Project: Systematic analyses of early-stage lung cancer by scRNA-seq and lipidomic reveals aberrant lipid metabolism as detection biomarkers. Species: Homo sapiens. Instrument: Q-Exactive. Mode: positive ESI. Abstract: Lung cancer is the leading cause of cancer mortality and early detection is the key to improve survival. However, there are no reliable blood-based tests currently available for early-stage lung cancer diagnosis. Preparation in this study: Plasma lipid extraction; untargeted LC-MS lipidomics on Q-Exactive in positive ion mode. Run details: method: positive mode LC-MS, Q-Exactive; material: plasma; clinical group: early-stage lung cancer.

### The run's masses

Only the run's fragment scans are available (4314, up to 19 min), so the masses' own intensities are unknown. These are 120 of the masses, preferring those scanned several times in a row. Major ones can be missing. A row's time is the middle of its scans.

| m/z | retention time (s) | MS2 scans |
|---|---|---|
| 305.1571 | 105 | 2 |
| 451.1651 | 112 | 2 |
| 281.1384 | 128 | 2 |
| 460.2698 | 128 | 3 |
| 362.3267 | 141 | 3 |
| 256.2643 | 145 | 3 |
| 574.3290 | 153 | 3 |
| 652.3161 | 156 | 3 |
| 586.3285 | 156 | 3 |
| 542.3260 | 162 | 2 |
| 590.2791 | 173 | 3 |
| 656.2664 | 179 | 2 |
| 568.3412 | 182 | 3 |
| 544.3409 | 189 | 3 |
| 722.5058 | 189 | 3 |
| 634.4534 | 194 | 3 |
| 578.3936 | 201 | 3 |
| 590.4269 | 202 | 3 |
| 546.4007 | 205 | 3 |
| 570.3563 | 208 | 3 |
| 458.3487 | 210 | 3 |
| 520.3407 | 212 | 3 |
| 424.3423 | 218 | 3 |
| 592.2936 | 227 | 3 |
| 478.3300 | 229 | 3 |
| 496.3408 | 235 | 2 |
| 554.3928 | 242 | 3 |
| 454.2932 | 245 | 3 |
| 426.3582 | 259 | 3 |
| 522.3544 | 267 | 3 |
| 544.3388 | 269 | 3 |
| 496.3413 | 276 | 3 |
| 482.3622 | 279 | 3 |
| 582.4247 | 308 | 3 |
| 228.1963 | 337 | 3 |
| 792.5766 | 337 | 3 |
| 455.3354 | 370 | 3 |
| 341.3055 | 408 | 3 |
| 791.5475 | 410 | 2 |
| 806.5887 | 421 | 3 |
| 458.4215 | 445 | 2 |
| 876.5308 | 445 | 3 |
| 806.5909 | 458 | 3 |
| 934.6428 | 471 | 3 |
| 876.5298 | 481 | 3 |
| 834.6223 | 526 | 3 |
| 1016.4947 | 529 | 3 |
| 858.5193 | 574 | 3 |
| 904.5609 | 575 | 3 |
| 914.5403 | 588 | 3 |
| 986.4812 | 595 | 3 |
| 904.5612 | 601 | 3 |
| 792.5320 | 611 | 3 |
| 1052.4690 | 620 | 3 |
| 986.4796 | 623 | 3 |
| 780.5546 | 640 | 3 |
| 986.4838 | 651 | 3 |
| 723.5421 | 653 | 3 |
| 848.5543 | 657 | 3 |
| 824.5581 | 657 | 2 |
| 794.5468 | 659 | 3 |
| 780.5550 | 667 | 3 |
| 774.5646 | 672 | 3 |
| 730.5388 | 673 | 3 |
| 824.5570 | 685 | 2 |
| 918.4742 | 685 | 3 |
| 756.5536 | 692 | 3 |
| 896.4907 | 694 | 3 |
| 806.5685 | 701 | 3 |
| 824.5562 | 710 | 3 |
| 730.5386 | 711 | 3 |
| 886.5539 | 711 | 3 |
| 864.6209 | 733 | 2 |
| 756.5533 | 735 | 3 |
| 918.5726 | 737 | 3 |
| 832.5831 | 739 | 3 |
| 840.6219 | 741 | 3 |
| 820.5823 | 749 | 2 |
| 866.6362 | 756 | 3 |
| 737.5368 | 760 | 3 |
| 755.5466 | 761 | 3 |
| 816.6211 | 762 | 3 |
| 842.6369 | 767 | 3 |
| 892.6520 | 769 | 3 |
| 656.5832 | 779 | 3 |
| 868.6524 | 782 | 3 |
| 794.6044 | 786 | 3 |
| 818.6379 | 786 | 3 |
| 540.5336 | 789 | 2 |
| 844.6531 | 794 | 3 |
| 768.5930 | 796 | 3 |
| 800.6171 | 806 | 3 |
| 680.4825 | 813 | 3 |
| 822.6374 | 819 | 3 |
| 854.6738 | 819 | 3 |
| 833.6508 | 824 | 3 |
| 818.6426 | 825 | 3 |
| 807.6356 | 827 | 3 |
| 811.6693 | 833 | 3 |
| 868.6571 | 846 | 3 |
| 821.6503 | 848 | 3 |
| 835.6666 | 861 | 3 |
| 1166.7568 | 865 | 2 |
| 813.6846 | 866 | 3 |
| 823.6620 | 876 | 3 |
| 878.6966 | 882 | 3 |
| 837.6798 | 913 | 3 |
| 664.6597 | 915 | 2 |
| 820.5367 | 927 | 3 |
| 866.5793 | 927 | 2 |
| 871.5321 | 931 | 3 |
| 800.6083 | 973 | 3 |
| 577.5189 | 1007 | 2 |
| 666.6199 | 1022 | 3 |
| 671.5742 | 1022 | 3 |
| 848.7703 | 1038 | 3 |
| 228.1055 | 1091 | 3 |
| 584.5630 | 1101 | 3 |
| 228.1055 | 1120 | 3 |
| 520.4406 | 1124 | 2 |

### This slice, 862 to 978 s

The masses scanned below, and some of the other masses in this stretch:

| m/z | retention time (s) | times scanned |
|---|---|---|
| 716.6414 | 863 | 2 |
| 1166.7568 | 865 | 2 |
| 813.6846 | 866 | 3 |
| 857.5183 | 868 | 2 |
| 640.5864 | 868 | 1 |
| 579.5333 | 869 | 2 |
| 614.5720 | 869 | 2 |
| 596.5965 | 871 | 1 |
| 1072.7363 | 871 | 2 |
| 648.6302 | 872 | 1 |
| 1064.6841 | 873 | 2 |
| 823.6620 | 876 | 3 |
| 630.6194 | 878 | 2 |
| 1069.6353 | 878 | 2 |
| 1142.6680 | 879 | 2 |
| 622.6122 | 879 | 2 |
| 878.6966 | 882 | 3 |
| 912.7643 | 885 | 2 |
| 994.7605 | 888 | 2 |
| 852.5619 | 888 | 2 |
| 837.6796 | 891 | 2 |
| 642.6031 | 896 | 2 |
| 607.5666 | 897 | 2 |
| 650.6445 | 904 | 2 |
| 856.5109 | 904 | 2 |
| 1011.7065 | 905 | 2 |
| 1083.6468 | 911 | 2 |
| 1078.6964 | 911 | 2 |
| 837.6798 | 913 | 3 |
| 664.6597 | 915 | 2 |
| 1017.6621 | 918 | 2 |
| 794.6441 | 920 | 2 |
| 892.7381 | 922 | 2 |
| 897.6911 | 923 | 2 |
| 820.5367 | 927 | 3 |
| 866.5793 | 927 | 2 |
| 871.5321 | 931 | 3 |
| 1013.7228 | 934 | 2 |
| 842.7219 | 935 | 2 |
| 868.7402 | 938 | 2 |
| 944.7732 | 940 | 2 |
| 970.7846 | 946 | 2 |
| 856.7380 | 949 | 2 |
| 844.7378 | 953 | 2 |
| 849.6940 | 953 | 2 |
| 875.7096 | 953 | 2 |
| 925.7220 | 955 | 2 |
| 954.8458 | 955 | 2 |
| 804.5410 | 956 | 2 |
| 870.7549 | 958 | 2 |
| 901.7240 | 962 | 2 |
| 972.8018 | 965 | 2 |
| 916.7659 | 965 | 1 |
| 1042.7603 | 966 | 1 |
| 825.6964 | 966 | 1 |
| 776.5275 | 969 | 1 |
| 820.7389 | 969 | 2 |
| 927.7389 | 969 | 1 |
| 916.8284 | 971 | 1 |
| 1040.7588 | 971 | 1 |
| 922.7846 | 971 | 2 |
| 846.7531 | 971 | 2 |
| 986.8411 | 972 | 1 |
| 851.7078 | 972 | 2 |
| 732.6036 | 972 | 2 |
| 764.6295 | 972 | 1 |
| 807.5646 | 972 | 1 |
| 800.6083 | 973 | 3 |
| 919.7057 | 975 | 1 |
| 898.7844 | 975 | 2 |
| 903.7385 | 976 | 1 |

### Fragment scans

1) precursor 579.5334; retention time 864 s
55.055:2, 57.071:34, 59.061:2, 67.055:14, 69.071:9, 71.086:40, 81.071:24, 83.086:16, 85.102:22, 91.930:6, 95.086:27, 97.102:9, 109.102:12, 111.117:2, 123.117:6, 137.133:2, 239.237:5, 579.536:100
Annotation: Ion formula C37H71O4+; adduct and structure open. Estimated probability 1.00. Likely class: Glycerolipids.
Peaks: 579.536: C37H71O4+ precursor; 239.237: C16H31O+; 137.133: C10H17+; 123.117: C9H15+; 111.117: C8H15+; 109.102: C8H13+; 97.102: C7H13+; 95.086: C7H11+; 85.102: C6H13+; 83.086: C6H11+; 81.071: C6H9+; 71.086: C5H11+; 69.071: C5H9+; 67.055: C5H7+; 57.071: C4H9+; 55.055: C4H7+

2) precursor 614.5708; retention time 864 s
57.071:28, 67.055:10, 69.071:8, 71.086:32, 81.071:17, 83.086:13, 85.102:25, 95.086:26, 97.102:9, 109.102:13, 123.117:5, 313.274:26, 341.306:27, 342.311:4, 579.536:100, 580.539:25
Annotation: The fragments point to diacylglycerol: DG 16:0_18:0, C37H72O5, [M+NH4]+. Branching and the place of the chain on the backbone are not determined.
Peaks: 579.536: C37H71O4+ (loss of H2O + NH3); 341.306: C21H41O3+; 313.274: C19H37O3+; 123.117: C9H15+; 109.102: C8H13+; 97.102: C7H13+; 95.086: C7H11+; 85.102: C6H13+; 83.086: C6H11+; 81.071: C6H9+; 71.086: C5H11+; 69.071: C5H9+; 67.055: C5H7+; 57.071: C4H9+

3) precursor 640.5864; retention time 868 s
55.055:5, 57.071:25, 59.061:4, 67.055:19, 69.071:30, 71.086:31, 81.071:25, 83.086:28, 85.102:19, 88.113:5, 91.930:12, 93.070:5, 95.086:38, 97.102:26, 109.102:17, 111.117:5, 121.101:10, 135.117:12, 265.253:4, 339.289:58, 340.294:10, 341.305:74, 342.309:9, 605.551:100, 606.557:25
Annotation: Lipid: DG 18:0_18:1 (C39H74O5, [M+NH4]+). Double-bond positions are not determined.
Peaks: 605.551: C39H73O4+ (loss of H2O + NH3); 341.305: C21H41O3+; 339.289: C21H39O3+; 265.253: C18H33O+; 135.117: C10H15+; 121.101: C9H13+; 111.117: C8H15+; 109.102: C8H13+; 97.102: C7H13+; 95.086: C7H11+; 93.070: C7H9+; 88.113: C5H14N+; 85.102: C6H13+; 83.086: C6H11+; 81.071: C6H9+; 71.086: C5H11+; 69.071: C5H9+; 67.055: C5H7+; 57.071: C4H9+; 55.055: C4H7+

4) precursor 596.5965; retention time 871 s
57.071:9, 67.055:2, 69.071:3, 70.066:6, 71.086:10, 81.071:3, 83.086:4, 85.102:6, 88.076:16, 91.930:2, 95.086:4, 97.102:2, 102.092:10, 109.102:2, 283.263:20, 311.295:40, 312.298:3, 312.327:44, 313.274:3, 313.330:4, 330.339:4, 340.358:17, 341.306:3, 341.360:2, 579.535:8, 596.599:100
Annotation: Ion formula C38H78NO3+; adduct and structure open. Estimated probability 1.00. Likely class: Fatty Acyls.
Peaks: 596.599: C38H78NO3+ precursor; 341.306: C21H41O3+; 340.358: C22H46NO+; 330.339: C20H44NO2+; 313.274: C19H37O3+; 312.327: C20H42NO+; 311.295: C20H39O2+; 283.263: C18H35O2+; 109.102: C8H13+; 97.102: C7H13+; 95.086: C7H11+; 85.102: C6H13+; 83.086: C6H11+; 81.071: C6H9+; 71.086: C5H11+; 69.071: C5H9+; 67.055: C5H7+; 57.071: C4H9+

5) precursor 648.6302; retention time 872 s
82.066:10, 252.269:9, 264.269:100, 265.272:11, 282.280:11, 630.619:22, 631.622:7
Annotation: Fragments are those of a ceramide. Mass fits Cer 18:1;O2/24:1, C42H81NO3, as [M+H]+.
Peaks: 630.619: C42H80NO2+ (loss of H2O); 282.280: C18H36NO+; 264.269: C18H34N+; 252.269: C17H34N+; 82.066: C5H8N+

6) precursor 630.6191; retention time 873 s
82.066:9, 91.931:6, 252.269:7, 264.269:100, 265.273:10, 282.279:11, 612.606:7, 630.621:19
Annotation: Ion formula C42H80NO2+; adduct and structure open. Estimated probability 1.00.
Peaks: 630.621: C42H80NO2+ precursor; 282.279: C18H36NO+; 264.269: C18H34N+; 252.269: C17H34N+; 82.066: C5H8N+

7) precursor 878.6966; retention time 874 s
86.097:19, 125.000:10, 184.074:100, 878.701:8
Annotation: ether phosphatidylcholine; PC O-44:5; C52H96NO7P; [M+H]+. Only the total of carbons and double bonds is known.
Peaks: 878.701: C52H97NO7P+ precursor; 184.074: C5H15NO4P+; 125.000: C2H6O4P+; 86.097: C5H12N+

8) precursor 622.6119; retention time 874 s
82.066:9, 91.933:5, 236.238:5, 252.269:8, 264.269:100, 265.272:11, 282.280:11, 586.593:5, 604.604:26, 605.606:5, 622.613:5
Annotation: Level 3: Cer 18:1;O2/22:0 | C40H79NO3 | [M+H]+. Double-bond positions are not determined.
Peaks: 622.613: C40H80NO3+ precursor; 604.604: C40H78NO2+ (loss of H2O); 586.593: C40H76NO+ (loss of 2 H2O); 282.280: C18H36NO+; 264.269: C18H34N+; 252.269: C17H34N+; 236.238: C16H30N+; 82.066: C5H8N+

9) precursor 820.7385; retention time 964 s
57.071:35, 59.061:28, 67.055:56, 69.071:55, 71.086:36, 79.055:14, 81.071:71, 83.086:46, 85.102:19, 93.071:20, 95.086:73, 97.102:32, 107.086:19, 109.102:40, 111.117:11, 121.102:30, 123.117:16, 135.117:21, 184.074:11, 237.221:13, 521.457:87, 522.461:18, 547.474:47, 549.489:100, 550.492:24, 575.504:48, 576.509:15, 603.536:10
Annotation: Level 3: TG 48:2 | C51H94O6 | [M+NH4]+.
Peaks: 603.536: C39H71O4+; 575.504: C37H67O4+; 549.489: C35H65O4+; 547.474: C35H63O4+; 521.457: C33H61O4+; 237.221: C16H29O+; 135.117: C10H15+; 123.117: C9H15+; 121.102: C9H13+; 111.117: C8H15+; 109.102: C8H13+; 107.086: C8H11+; 97.102: C7H13+; 95.086: C7H11+; 93.071: C7H9+; 85.102: C6H13+; 83.086: C6H11+; 81.071: C6H9+; 79.055: C6H7+; 71.086: C5H11+; 69.071: C5H9+; 67.055: C5H7+; 57.071: C4H9+

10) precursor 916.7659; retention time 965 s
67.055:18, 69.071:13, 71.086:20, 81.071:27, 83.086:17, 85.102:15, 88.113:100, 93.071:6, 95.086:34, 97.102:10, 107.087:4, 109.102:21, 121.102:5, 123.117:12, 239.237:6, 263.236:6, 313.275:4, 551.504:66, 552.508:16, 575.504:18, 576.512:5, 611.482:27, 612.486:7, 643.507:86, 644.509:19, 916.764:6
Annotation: Fragments with one fitting formula: 123.117 C9H15+, 109.102 C8H13+, 97.102 C7H13+, 95.086 C7H11+, 93.071 C7H9+, 88.113 C5H14N+, 85.102 C6H13+, 83.086 C6H11+, 81.071 C6H9+, 71.086 C5H11+, 69.071 C5H9+, 67.055 C5H7+.

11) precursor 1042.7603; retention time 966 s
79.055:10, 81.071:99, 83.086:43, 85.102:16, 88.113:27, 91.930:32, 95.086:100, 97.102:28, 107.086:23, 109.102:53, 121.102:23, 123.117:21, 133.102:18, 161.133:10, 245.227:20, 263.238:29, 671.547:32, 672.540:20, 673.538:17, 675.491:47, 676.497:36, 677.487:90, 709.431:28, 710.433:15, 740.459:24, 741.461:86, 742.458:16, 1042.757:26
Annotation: Fragments with one fitting formula: 161.133 C12H17+, 133.102 C10H13+, 123.117 C9H15+, 121.102 C9H13+, 109.102 C8H13+, 107.086 C8H11+, 97.102 C7H13+, 95.086 C7H11+, 88.113 C5H14N+, 85.102 C6H13+, 83.086 C6H11+, 81.071 C6H9+, 79.055 C6H7+.

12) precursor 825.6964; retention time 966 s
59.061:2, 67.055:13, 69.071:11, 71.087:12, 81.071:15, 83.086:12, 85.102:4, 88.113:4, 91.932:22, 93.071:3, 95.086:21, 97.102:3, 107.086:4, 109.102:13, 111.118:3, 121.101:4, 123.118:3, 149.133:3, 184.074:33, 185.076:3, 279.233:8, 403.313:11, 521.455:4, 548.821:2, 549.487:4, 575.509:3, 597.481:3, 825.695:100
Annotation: Comes out with scan 9, and the two masses fit one molecule, C51H94O6, as [M+NH4]+ there and [M+Na]+ here. From this scan alone: Fragments with one fitting formula: 149.133 C11H17+, 123.118 C9H15+, 121.101 C9H13+, 111.118 C8H15+, 109.102 C8H13+, 107.086 C8H11+, 97.102 C7H13+, 95.086 C7H11+, 93.071 C7H9+, 88.113 C5H14N+, 85.102 C6H13+, 83.086 C6H11+, 81.071 C6H9+, 71.087 C5H11+, 69.071 C5H9+, 67.055 C5H7+, 59.061 C2H7N2+.

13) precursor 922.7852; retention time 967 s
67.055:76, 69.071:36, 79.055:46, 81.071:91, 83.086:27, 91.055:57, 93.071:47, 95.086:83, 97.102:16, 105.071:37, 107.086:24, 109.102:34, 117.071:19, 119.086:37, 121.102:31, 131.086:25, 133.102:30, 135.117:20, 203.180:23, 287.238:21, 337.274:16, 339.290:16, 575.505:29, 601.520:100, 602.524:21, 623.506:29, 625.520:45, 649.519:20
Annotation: Lipid: TG 56:7 (C59H100O6, [M+NH4]+).
Peaks: 649.519: C43H69O4+; 625.520: C41H69O4+; 623.506: C41H67O4+; 601.520: C39H69O4+; 575.505: C37H67O4+; 339.290: C21H39O3+; 337.274: C21H37O3+; 287.238: C20H31O+; 203.180: C15H23+; 135.117: C10H15+; 133.102: C10H13+; 131.086: C10H11+; 121.102: C9H13+; 119.086: C9H11+; 117.071: C9H9+; 109.102: C8H13+; 107.086: C8H11+; 105.071: C8H9+; 97.102: C7H13+; 95.086: C7H11+; 93.071: C7H9+; 91.055: C7H7+; 83.086: C6H11+; 81.071: C6H9+; 79.055: C6H7+; 69.071: C5H9+; 67.055: C5H7+

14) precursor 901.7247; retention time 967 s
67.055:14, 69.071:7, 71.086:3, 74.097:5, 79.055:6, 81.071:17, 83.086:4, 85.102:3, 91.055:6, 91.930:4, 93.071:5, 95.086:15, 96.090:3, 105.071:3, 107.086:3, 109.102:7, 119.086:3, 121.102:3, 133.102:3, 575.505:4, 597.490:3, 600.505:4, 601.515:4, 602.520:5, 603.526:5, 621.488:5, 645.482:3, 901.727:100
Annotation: Tentative composition C57H98NaO6+.
Peaks: 901.727: C57H98NaO6+ precursor; 133.102: C10H13+; 121.102: C9H13+; 119.086: C9H11+; 109.102: C8H13+; 107.086: C8H11+; 105.071: C8H9+; 95.086: C7H11+; 93.071: C7H9+; 91.055: C7H7+; 85.102: C6H13+; 83.086: C6H11+; 81.071: C6H9+; 79.055: C6H7+; 71.086: C5H11+; 69.071: C5H9+; 67.055: C5H7+

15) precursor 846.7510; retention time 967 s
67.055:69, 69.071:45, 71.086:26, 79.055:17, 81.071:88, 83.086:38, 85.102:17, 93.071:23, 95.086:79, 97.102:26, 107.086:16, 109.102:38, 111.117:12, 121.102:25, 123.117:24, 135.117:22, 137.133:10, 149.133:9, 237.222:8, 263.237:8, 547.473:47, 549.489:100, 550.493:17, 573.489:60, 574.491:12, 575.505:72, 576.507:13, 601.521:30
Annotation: [M+NH4]+ of TG 50:3, C53H96O6 (rule-based lipid annotation). Sum composition; the individual chains are not resolved.
Peaks: 601.521: C39H69O4+; 575.505: C37H67O4+; 573.489: C37H65O4+; 549.489: C35H65O4+; 547.473: C35H63O4+; 263.237: C18H31O+; 237.222: C16H29O+; 149.133: C11H17+; 137.133: C10H17+; 135.117: C10H15+; 123.117: C9H15+; 121.102: C9H13+; 111.117: C8H15+; 109.102: C8H13+; 107.086: C8H11+; 97.102: C7H13+; 95.086: C7H11+; 93.071: C7H9+; 85.102: C6H13+; 83.086: C6H11+; 81.071: C6H9+; 79.055: C6H7+; 71.086: C5H11+; 69.071: C5H9+; 67.055: C5H7+

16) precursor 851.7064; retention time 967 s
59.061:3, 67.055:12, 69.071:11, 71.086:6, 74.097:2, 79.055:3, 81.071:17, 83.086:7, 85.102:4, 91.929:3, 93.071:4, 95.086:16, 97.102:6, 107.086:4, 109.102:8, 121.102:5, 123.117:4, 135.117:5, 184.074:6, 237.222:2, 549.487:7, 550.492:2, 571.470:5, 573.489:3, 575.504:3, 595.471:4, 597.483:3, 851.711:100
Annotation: Comes out with scan 15, and together they fit one molecule, C53H96O6, as [M+NH4]+ there and [M+Na]+ here. From this scan alone: Fragments with one fitting formula: 135.117 C10H15+, 123.117 C9H15+, 121.102 C9H13+, 109.102 C8H13+, 107.086 C8H11+, 97.102 C7H13+, 95.086 C7H11+, 93.071 C7H9+, 85.102 C6H13+, 83.086 C6H11+, 81.071 C6H9+, 79.055 C6H7+, 74.097 C4H12N+, 71.086 C5H11+, 69.071 C5H9+, 67.055 C5H7+, 59.061 C2H7N2+.

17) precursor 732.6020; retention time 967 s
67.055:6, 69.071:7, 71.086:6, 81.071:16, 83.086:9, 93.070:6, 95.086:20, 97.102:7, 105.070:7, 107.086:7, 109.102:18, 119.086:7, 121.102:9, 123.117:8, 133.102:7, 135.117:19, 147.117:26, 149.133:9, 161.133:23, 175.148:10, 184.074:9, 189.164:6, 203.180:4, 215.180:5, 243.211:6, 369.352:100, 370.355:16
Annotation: Fragments with one fitting formula: 161.133 C12H17+, 149.133 C11H17+, 147.117 C11H15+, 135.117 C10H15+, 133.102 C10H13+, 123.117 C9H15+, 121.102 C9H13+, 119.086 C9H11+, 109.102 C8H13+, 107.086 C8H11+, 105.070 C8H9+, 97.102 C7H13+, 95.086 C7H11+, 93.070 C7H9+, 83.086 C6H11+, 81.071 C6H9+, 71.086 C5H11+, 69.071 C5H9+, 67.055 C5H7+. Candidate ion formulas, none certain: C41H82NO9+, score 0.41.

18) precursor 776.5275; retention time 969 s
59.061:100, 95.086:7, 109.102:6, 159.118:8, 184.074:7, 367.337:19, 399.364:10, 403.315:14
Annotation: Fragments with one fitting formula: 159.118 C12H15+, 109.102 C8H13+, 95.086 C7H11+, 59.061 C2H7N2+.

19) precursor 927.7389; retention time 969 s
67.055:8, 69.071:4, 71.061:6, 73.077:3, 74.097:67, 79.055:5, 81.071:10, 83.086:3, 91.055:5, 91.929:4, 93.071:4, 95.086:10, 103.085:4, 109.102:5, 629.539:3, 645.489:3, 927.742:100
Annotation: Appears at about the same time as scan 13, and together they fit one molecule, C59H100O6, as [M+NH4]+ there and [M+Na]+ here. The ion is then C59H100NaO6+.

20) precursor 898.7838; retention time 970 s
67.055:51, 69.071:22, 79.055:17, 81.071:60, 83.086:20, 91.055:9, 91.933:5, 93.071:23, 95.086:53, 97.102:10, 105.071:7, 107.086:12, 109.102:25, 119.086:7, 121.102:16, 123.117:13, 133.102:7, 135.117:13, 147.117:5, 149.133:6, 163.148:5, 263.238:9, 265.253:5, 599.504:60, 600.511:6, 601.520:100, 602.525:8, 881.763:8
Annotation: Level 3: TG 54:5 | C57H100O6 | [M+NH4]+. Only the total of carbons and double bonds is known.
Peaks: 881.763: C57H101O6+ (loss of NH3); 601.520: C39H69O4+; 599.504: C39H67O4+; 265.253: C18H33O+; 263.238: C18H31O+; 163.148: C12H19+; 149.133: C11H17+; 147.117: C11H15+; 135.117: C10H15+; 133.102: C10H13+; 123.117: C9H15+; 121.102: C9H13+; 119.086: C9H11+; 109.102: C8H13+; 107.086: C8H11+; 105.071: C8H9+; 97.102: C7H13+; 95.086: C7H11+; 93.071: C7H9+; 91.055: C7H7+; 83.086: C6H11+; 81.071: C6H9+; 79.055: C6H7+; 69.071: C5H9+; 67.055: C5H7+

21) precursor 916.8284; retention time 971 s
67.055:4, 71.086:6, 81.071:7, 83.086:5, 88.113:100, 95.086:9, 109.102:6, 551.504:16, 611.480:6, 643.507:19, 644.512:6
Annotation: Fragments with one fitting formula: 109.102 C8H13+, 95.086 C7H11+, 88.113 C5H14N+, 83.086 C6H11+, 81.071 C6H9+, 71.086 C5H11+.

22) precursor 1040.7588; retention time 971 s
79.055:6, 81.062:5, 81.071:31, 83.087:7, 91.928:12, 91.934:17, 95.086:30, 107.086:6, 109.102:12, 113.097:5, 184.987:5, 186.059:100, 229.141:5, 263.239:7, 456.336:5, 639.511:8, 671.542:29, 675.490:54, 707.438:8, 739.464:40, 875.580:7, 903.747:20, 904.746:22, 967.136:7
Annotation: Fragments with one fitting formula: 109.102 C8H13+, 107.086 C8H11+, 95.086 C7H11+, 83.087 C6H11+, 81.071 C6H9+, 79.055 C6H7+.

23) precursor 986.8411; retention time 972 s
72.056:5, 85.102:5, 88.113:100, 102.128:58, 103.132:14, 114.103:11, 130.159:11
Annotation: Tentative composition C59H113NNaO8+. This ion alone may not settle the call. Estimated probability 0.52.
Peaks: 130.159: C8H20N+; 102.128: C6H16N+; 88.113: C5H14N+; 85.102: C6H13+

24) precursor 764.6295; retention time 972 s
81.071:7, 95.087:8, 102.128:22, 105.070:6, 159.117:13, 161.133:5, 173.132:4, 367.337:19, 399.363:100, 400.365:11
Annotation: Fragments with one fitting formula: 105.070 C8H9+, 102.128 C6H16N+, 95.087 C7H11+, 81.071 C6H9+.

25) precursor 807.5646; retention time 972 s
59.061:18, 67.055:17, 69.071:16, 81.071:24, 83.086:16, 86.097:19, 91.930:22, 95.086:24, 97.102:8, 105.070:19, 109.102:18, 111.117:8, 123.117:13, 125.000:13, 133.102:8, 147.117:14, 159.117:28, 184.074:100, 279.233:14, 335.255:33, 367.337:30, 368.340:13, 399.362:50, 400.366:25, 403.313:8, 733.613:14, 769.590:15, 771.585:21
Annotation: Fragments with one fitting formula: 159.117 C12H15+, 147.117 C11H15+, 133.102 C10H13+, 123.117 C9H15+, 111.117 C8H15+, 109.102 C8H13+, 105.070 C8H9+, 97.102 C7H13+, 95.086 C7H11+, 86.097 C5H12N+, 83.086 C6H11+, 81.071 C6H9+, 69.071 C5H9+, 67.055 C5H7+, 59.061 C2H7N2+.

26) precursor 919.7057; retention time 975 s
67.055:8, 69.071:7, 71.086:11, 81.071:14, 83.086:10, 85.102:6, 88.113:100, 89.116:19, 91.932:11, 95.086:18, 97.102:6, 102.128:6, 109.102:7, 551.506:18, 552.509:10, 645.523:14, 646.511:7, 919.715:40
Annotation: Fragments with one fitting formula: 109.102 C8H13+, 102.128 C6H16N+, 97.102 C7H13+, 95.086 C7H11+, 88.113 C5H14N+, 85.102 C6H13+, 83.086 C6H11+, 81.071 C6H9+, 71.086 C5H11+, 69.071 C5H9+, 67.055 C5H7+.

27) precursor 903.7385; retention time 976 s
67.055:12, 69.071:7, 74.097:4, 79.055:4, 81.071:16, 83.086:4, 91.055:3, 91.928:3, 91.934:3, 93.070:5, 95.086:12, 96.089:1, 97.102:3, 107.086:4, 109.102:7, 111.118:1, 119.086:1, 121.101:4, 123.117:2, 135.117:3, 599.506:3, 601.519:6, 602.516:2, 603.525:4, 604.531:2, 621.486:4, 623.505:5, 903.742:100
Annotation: Comes out with scan 20, and the two masses fit one molecule, C57H100O6, as [M+NH4]+ there and [M+Na]+ here. So this ion is probably C57H100NaO6+.
Peaks: 903.742: C57H100NaO6+ precursor; 621.486: C39H66NaO4+; 135.117: C10H15+; 123.117: C9H15+; 121.101: C9H13+; 119.086: C9H11+; 111.118: C8H15+; 109.102: C8H13+; 107.086: C8H11+; 97.102: C7H13+; 95.086: C7H11+; 93.070: C7H9+; 91.055: C7H7+; 83.086: C6H11+; 81.071: C6H9+; 79.055: C6H7+; 69.071: C5H9+; 67.055: C5H7+

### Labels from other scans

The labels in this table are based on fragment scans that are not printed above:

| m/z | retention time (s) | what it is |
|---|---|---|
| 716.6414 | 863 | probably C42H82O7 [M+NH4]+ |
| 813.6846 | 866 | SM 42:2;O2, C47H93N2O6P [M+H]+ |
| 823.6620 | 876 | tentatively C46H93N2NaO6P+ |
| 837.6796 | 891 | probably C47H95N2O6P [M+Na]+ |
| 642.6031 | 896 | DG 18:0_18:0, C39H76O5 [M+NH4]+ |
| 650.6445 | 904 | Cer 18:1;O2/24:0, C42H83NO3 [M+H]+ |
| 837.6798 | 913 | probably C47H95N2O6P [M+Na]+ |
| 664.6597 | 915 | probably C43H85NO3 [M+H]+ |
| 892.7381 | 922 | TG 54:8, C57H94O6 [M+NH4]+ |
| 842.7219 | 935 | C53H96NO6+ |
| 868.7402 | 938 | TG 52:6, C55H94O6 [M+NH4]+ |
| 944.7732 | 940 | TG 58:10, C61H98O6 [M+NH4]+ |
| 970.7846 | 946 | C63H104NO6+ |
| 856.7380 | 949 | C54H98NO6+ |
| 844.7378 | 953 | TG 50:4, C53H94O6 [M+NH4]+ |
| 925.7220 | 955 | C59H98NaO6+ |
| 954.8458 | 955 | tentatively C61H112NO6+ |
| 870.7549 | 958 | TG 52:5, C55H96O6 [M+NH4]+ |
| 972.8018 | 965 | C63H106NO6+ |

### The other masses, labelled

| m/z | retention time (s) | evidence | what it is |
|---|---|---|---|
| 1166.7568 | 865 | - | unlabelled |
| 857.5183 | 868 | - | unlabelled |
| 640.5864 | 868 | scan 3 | DG 18:0_18:1, C39H74O5 [M+NH4]+ |
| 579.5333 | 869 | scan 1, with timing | probably [M+H-H2O]+ of the molecule that gives 614.5720 (DG 16:0_18:0) |
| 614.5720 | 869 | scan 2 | DG 16:0_18:0, C37H72O5 [M+NH4]+ |
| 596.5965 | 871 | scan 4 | C38H78NO3+ |
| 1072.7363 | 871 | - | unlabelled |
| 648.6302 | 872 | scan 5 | Cer 18:1;O2/24:1, C42H81NO3 [M+H]+ |
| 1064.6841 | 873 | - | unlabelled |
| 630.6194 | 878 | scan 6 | C42H80NO2+ |
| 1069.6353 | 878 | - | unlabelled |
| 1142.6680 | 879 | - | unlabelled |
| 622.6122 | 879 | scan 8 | Cer 18:1;O2/22:0, C40H79NO3 [M+H]+ |
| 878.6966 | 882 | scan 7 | PC O-44:5, C52H96NO7P [M+H]+ |
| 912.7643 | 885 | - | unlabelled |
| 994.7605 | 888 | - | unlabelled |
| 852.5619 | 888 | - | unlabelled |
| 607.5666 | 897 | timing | probably [M+H-H2O]+ of the molecule that gives 642.6031 (DG 18:0_18:0) |
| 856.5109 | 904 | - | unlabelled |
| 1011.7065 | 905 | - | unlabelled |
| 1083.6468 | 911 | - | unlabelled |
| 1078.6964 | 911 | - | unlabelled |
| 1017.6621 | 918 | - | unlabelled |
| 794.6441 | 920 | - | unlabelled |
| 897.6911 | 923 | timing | probably [M+Na]+ of the molecule that gives 892.7381 (TG 54:8) |
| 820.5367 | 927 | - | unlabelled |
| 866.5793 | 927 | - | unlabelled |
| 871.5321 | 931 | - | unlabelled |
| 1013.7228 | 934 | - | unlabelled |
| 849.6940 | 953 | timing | probably [M+Na]+ of the molecule that gives 844.7378 (TG 50:4) |
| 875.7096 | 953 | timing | probably [M+Na]+ of the molecule that gives 870.7549 (TG 52:5) |
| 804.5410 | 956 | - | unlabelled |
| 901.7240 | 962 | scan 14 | tentatively C57H98NaO6+ |
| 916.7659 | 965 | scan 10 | unlabelled |
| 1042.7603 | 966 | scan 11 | unlabelled |
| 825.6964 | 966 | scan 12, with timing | probably [M+Na]+ of the molecule that gives 820.7389 (TG 48:2) |
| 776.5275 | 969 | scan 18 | unlabelled |
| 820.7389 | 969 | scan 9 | TG 48:2, C51H94O6 [M+NH4]+ |
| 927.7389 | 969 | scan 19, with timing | probably [M+Na]+ of the molecule that gives 922.7846 (TG 56:7) |
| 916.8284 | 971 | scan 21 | unlabelled |
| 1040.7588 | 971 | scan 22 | unlabelled |
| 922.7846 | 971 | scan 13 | TG 56:7, C59H100O6 [M+NH4]+ |
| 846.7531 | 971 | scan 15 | TG 50:3, C53H96O6 [M+NH4]+ |
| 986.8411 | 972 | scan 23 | tentatively C59H113NNaO8+ |
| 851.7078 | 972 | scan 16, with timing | probably [M+Na]+ of the molecule that gives 846.7531 (TG 50:3) |
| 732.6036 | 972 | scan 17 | unlabelled |
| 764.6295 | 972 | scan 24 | unlabelled |
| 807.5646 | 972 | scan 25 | unlabelled |
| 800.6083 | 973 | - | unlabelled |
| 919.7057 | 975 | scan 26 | unlabelled |
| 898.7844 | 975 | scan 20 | TG 54:5, C57H100O6 [M+NH4]+ |
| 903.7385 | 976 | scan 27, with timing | probably [M+Na]+ of the molecule that gives 898.7844 (TG 54:5) |

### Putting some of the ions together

- At 869 s, 2 masses probably come from one molecule, DG 16:0_18:0 (C37H72O5): 614.5720 [M+NH4]+ and 579.5333 [M+H-H2O]+.
- At 896 s, 2 masses probably come from one molecule, DG 18:0_18:0 (C39H76O5): 642.6031 [M+NH4]+ and 607.5666 [M+H-H2O]+.
- At 922 s, 2 masses probably come from one molecule, TG 54:8 (C57H94O6): 892.7381 [M+NH4]+ and 897.6911 [M+Na]+.
- At 953 s, 2 masses probably come from one molecule, TG 50:4 (C53H94O6): 844.7378 [M+NH4]+ and 849.6940 [M+Na]+.
- At 958 s, 2 masses probably come from one molecule, TG 52:5 (C55H96O6): 870.7549 [M+NH4]+ and 875.7096 [M+Na]+.
- At 969 s, 2 masses probably come from one molecule, TG 48:2 (C51H94O6): 820.7389 [M+NH4]+ and 825.6964 [M+Na]+.
- At 971 s, 2 masses probably come from one molecule, TG 56:7 (C59H100O6): 922.7846 [M+NH4]+ and 927.7389 [M+Na]+.
- At 971 s, 2 masses probably come from one molecule, TG 50:3 (C53H96O6): 846.7531 [M+NH4]+ and 851.7078 [M+Na]+.
- At 975 s, 2 masses probably come from one molecule, TG 54:5 (C57H100O6): 898.7844 [M+NH4]+ and 903.7385 [M+Na]+.